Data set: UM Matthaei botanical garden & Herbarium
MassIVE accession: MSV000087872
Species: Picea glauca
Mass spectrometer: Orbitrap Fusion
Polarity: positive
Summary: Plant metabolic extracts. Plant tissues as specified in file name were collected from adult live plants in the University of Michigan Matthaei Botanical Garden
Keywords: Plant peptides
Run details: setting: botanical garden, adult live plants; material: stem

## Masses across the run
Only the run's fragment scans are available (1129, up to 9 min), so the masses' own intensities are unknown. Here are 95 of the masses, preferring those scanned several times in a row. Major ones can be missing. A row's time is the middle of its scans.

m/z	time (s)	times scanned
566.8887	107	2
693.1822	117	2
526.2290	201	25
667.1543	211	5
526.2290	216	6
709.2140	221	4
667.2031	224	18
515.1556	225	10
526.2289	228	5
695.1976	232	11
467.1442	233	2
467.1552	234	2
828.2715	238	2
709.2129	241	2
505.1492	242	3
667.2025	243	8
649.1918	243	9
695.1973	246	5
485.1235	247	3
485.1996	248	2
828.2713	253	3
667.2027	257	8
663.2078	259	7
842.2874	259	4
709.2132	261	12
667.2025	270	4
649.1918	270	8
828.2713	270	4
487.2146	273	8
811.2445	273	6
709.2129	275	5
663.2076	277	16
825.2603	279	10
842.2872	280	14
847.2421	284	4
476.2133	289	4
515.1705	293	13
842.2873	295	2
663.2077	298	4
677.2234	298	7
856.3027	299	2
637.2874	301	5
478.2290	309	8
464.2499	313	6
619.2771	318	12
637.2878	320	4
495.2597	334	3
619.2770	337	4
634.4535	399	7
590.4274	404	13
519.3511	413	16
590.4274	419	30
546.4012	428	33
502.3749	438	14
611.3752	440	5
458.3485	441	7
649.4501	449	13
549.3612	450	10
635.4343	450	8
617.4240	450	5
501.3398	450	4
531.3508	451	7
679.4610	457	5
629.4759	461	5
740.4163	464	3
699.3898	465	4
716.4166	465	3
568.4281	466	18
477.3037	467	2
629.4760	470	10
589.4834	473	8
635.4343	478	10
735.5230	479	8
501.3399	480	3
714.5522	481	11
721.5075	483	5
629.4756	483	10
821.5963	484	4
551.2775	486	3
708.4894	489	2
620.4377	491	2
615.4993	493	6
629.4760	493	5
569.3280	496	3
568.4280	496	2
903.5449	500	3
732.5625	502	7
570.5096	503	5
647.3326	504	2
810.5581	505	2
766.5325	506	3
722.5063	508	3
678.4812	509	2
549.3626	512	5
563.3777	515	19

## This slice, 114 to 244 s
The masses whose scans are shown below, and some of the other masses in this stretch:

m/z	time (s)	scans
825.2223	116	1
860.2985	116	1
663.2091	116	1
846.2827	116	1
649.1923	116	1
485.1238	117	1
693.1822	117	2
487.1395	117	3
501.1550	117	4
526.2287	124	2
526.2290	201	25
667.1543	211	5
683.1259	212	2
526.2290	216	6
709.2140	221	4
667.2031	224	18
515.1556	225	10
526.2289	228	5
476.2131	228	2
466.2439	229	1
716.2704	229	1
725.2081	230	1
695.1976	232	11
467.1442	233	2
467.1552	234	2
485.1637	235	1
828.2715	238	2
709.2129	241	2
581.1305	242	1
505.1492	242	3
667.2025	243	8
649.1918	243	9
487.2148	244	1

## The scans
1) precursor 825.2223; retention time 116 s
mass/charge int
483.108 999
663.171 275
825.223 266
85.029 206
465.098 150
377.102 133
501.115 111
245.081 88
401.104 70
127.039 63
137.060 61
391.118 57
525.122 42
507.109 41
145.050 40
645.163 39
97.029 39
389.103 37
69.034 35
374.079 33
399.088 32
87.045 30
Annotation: Ion formula probably C40H41O19+.
Peaks: m/z 85.029 C4H5O2+; m/z 127.039 C6H7O3+; m/z 137.060 C8H9O2+; m/z 245.081 C14H13O4+; m/z 377.102 C22H17O6+; m/z 391.118 C23H19O6+; m/z 401.104 C24H17O6+; m/z 465.098 C28H17O7+; m/z 483.108 C28H19O8+; m/z 507.109 C30H19O8+; m/z 663.171 C34H31O14+ (C6H10O5 lost); m/z 825.223 C40H41O19+ precursor

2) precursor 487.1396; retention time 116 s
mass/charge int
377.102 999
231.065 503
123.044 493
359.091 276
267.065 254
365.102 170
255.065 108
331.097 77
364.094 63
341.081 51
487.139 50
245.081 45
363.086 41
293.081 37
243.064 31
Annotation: The ion is C28H23O8+.
Peaks: m/z 123.044 C7H7O2+; m/z 231.065 C13H11O4+; m/z 245.081 C14H13O4+; m/z 255.065 C15H11O4+; m/z 267.065 C16H11O4+; m/z 331.097 C21H15O4+ (C7H8O4 lost); m/z 341.081 C22H13O4+ (C6H10O4 lost); m/z 359.091 C22H15O5+ (C6H8O3 lost); m/z 363.086 C21H15O6+ (C7H8O2 lost); m/z 365.102 C21H17O6+ (C7H6O2 lost); m/z 377.102 C22H17O6+ (C6H6O2 lost); m/z 487.139 C28H23O8+ precursor

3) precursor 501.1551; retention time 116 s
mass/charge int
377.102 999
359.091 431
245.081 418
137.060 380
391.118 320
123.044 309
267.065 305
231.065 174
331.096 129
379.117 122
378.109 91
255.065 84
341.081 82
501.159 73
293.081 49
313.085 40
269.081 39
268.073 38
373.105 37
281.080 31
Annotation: Ion C29H25O8+, likely [M+H]+ of C29H24O8; structure open.
Peaks: m/z 123.044 C7H7O2+; m/z 137.060 C8H9O2+; m/z 231.065 C13H11O4+; m/z 245.081 C14H13O4+; m/z 255.065 C15H11O4+; m/z 267.065 C16H11O4+; m/z 293.081 C18H13O4+; m/z 313.085 C21H13O3+ (C8H12O5 lost); m/z 331.096 C21H15O4+ (C8H10O4 lost); m/z 341.081 C22H13O4+ (C7H12O4 lost); m/z 359.091 C22H15O5+ (C7H10O3 lost); m/z 377.102 C22H17O6+ (C7H8O2 lost); m/z 379.117 C22H19O6+ (C7H6O2 lost); m/z 391.118 C23H19O6+ (C6H6O2 lost); m/z 501.159 C29H25O8+ precursor

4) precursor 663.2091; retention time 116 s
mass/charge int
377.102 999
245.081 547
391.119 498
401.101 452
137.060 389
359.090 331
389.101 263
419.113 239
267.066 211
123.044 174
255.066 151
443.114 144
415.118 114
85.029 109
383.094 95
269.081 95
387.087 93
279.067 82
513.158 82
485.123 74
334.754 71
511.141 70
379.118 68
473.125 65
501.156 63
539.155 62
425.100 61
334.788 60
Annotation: Candidate ion formulas, none certain: C35H35O13+ 0.19. Low-mass fragments fit 85.029 C4H5O2+.

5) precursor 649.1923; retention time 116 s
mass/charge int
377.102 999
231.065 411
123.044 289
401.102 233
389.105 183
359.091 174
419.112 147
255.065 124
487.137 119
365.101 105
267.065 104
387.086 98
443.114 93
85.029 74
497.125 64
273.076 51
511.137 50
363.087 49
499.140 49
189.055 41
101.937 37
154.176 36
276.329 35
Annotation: Ion C34H33O13+, likely [M+H]+ of C34H32O13; structure open.
Peaks: m/z 85.029 C4H5O2+; m/z 123.044 C7H7O2+; m/z 189.055 C11H9O3+; m/z 231.065 C13H11O4+; m/z 255.065 C15H11O4+; m/z 267.065 C16H11O4+; m/z 273.076 C15H13O5+; m/z 359.091 C22H15O5+; m/z 363.087 C21H15O6+; m/z 365.101 C21H17O6+; m/z 377.102 C22H17O6+; m/z 387.086 C23H15O6+; m/z 401.102 C24H17O6+; m/z 419.112 C24H19O7+; m/z 443.114 C26H19O7+; m/z 487.137 C28H23O8+ (C6H10O5 lost); m/z 497.125 C29H21O8+ (C5H12O5 lost); m/z 499.140 C29H23O8+ (C5H10O5 lost); m/z 511.137 C30H23O8+ (C4H10O5 lost)

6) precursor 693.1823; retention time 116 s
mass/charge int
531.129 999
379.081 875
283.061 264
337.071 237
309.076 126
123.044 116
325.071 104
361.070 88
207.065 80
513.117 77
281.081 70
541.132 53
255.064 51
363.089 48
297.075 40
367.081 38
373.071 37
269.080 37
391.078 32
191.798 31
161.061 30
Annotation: The ion is C35H33O15+.
Peaks: m/z 123.044 C7H7O2+; m/z 207.065 C11H11O4+; m/z 255.064 C15H11O4+; m/z 281.081 C17H13O4+; m/z 283.061 C16H11O5+; m/z 297.075 C17H13O5+; m/z 309.076 C18H13O5+; m/z 325.071 C18H13O6+; m/z 337.071 C19H13O6+; m/z 361.070 C21H13O6+; m/z 363.089 C21H15O6+; m/z 379.081 C21H15O7+; m/z 513.117 C29H21O9+ (C6H12O6 lost); m/z 531.129 C29H23O10+ (C6H10O5 lost); m/z 541.132 C27H25O12+ (C8H8O3 lost)

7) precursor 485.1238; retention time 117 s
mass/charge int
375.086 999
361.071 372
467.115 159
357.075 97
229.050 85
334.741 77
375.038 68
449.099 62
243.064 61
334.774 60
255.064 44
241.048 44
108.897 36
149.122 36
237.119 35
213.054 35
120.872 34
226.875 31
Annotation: Ion formula probably C28H21O8+.
Peaks: m/z 229.050 C13H9O4+; m/z 357.075 C22H13O5+ (C6H8O3 lost); m/z 361.071 C21H13O6+ (C7H8O2 lost); m/z 375.086 C22H15O6+ (C6H6O2 lost); m/z 467.115 C28H19O7+ (H2O lost)

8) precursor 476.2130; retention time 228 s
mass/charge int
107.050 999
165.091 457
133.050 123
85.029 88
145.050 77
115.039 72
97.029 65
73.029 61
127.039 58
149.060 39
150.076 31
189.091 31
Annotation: Ion C21H34NO11+, likely [M+NH4]+ of C21H30O11; structure open. Likely class: Organooxygen compounds.
Peaks: m/z 73.029 C3H5O2+; m/z 85.029 C4H5O2+; m/z 97.029 C5H5O2+; m/z 107.050 C7H7O+; m/z 115.039 C5H7O3+; m/z 127.039 C6H7O3+; m/z 133.050 C5H9O4+; m/z 145.050 C6H9O4+; m/z 165.091 C10H13O2+

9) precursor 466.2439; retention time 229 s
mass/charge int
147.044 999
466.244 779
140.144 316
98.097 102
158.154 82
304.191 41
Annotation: Ion C24H36NO8+, likely [M+H]+ of C24H35NO8; structure open.
Candidates for C24H35NO8 [M+H]+, with the chance of each: CC(CC1CCCCN1C)OC(=O)C=Cc1ccc(OC2OC(CO)C(O)C(O)C2O)cc1 (in silico), p=0.14; something else, p=0.86
Peaks: m/z 98.097 C6H12N+; m/z 140.144 C9H18N+; m/z 147.044 C9H7O2+; m/z 158.154 C9H20NO+; m/z 304.191 C18H26NO3+ (C6H10O5 lost); m/z 466.244 C24H36NO8+ precursor

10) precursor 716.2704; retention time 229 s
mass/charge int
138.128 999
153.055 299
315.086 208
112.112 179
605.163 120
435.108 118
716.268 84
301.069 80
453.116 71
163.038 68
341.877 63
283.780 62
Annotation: Candidate ion formulas, none certain: C37H43NNaO12+ 0.10. Low-mass fragments fit 153.055 C8H9O3+, 138.128 C9H16N+, 112.112 C7H14N+.

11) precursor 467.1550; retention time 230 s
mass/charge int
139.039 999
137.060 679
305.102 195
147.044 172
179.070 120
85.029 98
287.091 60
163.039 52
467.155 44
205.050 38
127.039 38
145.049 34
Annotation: Level 3: related to the [M+H]+ ion of Catechin 3-O-glucose, OCC1OC(OC2Cc3c(O)cc(O)cc3OC2c2ccc(O)c(O)c2)C(O)C(O)C1O, with +CH2 (+14.0157 Da). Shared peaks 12, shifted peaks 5. Likely C22H26O11, observed as [M+H]+. Likely change: one more CH2 (methylated form or homolog). Treat the relationship as a lead only.
Peaks: m/z 85.029 C4H5O2+; m/z 127.039 C6H7O3+; m/z 137.060 C8H9O2+; m/z 139.039 C7H7O3+; m/z 145.049 C6H9O4+; m/z 147.044 C9H7O2+; m/z 163.039 C9H7O3+; m/z 179.070 C10H11O3+; m/z 205.050 C11H9O4+; m/z 287.091 C16H15O5+ (C6H12O6 lost); m/z 305.102 C16H17O6+ (C6H10O5 lost); m/z 467.155 C22H27O11+ precursor

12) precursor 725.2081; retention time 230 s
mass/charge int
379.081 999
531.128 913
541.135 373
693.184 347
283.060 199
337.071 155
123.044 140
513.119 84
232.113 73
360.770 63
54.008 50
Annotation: Ion C36H37O16+, likely [M+H]+ of C36H36O16; structure open. A better scan would help confirm this.
Candidates for C36H36O16 [M+H]+, with the chance of each: OCC1OC(OC2Cc3c(O)cc(O)c(C4c5c(O)cc(O)cc5OC(c5ccc(O)cc5)C4O)c3OC2c2ccc(O)c(O)c2)C(O)C(O)C1O, p=0.07; OCC1OC(OC2C(c3ccc(O)cc3)Oc3cc(O)cc(O)c3C2c2c(O)cc(O)c3c2OC(c2ccc(O)c(O)c2)C(O)C3)C(O)C(O)C1O, p=0.03; something else, p=0.90
Peaks: m/z 123.044 C7H7O2+; m/z 283.060 C16H11O5+; m/z 337.071 C19H13O6+; m/z 379.081 C21H15O7+; m/z 513.119 C29H21O9+; m/z 531.128 C29H23O10+ (C7H14O6 lost); m/z 541.135 C27H25O12+ (C9H12O4 lost); m/z 693.184 C35H33O15+ (CH4O lost)

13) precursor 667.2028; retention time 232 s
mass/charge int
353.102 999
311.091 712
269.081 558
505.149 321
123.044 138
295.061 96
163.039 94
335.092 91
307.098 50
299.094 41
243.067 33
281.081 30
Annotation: Ion formula probably C34H35O14+.
Peaks: m/z 123.044 C7H7O2+; m/z 163.039 C9H7O3+; m/z 269.081 C16H13O4+; m/z 295.061 C17H11O5+; m/z 307.098 C19H15O4+; m/z 311.091 C18H15O5+; m/z 335.092 C20H15O5+; m/z 353.102 C20H17O6+; m/z 505.149 C28H25O9+ (C6H10O5 lost)

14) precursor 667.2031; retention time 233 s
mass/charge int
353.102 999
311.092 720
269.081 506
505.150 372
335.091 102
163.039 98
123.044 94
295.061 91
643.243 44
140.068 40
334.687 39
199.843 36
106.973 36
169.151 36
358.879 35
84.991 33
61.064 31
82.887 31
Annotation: Ion formula probably C34H35O14+.
Peaks: m/z 123.044 C7H7O2+; m/z 163.039 C9H7O3+; m/z 269.081 C16H13O4+; m/z 295.061 C17H11O5+; m/z 311.092 C18H15O5+; m/z 335.091 C20H15O5+; m/z 353.102 C20H17O6+; m/z 505.150 C28H25O9+ (C6H10O5 lost)

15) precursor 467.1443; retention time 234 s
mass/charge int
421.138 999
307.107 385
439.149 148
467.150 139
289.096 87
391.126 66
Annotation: Likely metal adduct ion.

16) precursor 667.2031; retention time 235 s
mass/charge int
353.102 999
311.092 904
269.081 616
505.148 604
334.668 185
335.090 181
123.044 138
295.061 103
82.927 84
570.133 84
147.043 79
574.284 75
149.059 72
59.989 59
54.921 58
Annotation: Ion formula probably C34H35O14+.
Peaks: m/z 123.044 C7H7O2+; m/z 149.059 C9H9O2+; m/z 269.081 C16H13O4+; m/z 295.061 C17H11O5+; m/z 311.092 C18H15O5+; m/z 335.090 C20H15O5+; m/z 353.102 C20H17O6+; m/z 505.148 C28H25O9+ (C6H10O5 lost)

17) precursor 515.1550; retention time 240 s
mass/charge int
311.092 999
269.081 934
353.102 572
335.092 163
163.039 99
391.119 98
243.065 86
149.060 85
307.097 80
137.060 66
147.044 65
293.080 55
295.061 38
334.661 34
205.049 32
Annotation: Ion C26H27O11+, likely [M+H]+ of C26H26O11; structure open.
Peaks: m/z 137.060 C8H9O2+; m/z 147.044 C9H7O2+; m/z 149.060 C9H9O2+; m/z 163.039 C9H7O3+; m/z 243.065 C14H11O4+; m/z 269.081 C16H13O4+; m/z 293.080 C18H13O4+; m/z 307.097 C19H15O4+; m/z 311.092 C18H15O5+; m/z 335.092 C20H15O5+ (C6H12O6 lost); m/z 353.102 C20H17O6+ (C6H10O5 lost); m/z 391.119 C23H19O6+ (C3H8O5 lost)

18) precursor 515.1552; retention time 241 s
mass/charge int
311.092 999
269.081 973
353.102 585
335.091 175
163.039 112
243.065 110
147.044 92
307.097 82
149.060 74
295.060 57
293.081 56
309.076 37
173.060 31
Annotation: Ion C26H27O11+, likely [M+H]+ of C26H26O11; structure open.
Peaks: m/z 147.044 C9H7O2+; m/z 149.060 C9H9O2+; m/z 163.039 C9H7O3+; m/z 243.065 C14H11O4+; m/z 269.081 C16H13O4+; m/z 293.081 C18H13O4+; m/z 295.060 C17H11O5+; m/z 307.097 C19H15O4+; m/z 311.092 C18H15O5+; m/z 335.091 C20H15O5+ (C6H12O6 lost); m/z 353.102 C20H17O6+ (C6H10O5 lost)

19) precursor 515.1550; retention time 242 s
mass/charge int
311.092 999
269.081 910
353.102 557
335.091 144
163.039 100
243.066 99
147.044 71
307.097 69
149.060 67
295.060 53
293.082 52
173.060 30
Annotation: Ion C26H27O11+, likely [M+H]+ of C26H26O11; structure open.
Peaks: m/z 147.044 C9H7O2+; m/z 149.060 C9H9O2+; m/z 163.039 C9H7O3+; m/z 243.066 C14H11O4+; m/z 269.081 C16H13O4+; m/z 293.082 C18H13O4+; m/z 295.060 C17H11O5+; m/z 307.097 C19H15O4+; m/z 311.092 C18H15O5+; m/z 335.091 C20H15O5+ (C6H12O6 lost); m/z 353.102 C20H17O6+ (C6H10O5 lost)

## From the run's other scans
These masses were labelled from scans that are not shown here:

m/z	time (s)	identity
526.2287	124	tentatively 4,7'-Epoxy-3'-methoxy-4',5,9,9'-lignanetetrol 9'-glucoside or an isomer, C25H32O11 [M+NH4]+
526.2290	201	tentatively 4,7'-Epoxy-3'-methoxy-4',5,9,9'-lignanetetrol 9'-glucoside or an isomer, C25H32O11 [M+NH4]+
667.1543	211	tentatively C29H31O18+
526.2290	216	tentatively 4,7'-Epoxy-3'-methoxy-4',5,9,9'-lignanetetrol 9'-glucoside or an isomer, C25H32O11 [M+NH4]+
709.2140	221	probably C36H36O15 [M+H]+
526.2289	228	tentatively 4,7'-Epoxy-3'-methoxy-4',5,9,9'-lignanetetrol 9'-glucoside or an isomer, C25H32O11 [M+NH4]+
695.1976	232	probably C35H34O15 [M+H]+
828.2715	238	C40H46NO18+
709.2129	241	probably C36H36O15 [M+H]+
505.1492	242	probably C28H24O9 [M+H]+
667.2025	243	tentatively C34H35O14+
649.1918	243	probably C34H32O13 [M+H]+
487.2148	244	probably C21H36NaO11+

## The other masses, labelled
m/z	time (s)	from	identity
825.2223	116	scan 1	tentatively C40H41O19+
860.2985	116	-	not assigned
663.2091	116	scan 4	not assigned
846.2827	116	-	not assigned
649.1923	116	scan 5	probably C34H32O13 [M+H]+
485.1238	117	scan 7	tentatively C28H21O8+
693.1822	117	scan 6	C35H33O15+
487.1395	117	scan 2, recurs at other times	C28H23O8+ (perhaps background, or a peak's tail)
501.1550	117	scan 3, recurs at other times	probably C29H24O8 [M+H]+ (perhaps background, or a peak's tail)
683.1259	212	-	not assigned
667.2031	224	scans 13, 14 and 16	tentatively C34H35O14+
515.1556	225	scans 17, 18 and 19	probably C26H26O11 [M+H]+
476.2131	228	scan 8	probably C21H30O11 [M+NH4]+
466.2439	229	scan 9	probably C24H35NO8 [M+H]+
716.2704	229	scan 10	not assigned
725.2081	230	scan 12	probably C36H36O16 [M+H]+
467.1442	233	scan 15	probably a metal adduct ion
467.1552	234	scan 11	probably C22H26O11 [M+H]+
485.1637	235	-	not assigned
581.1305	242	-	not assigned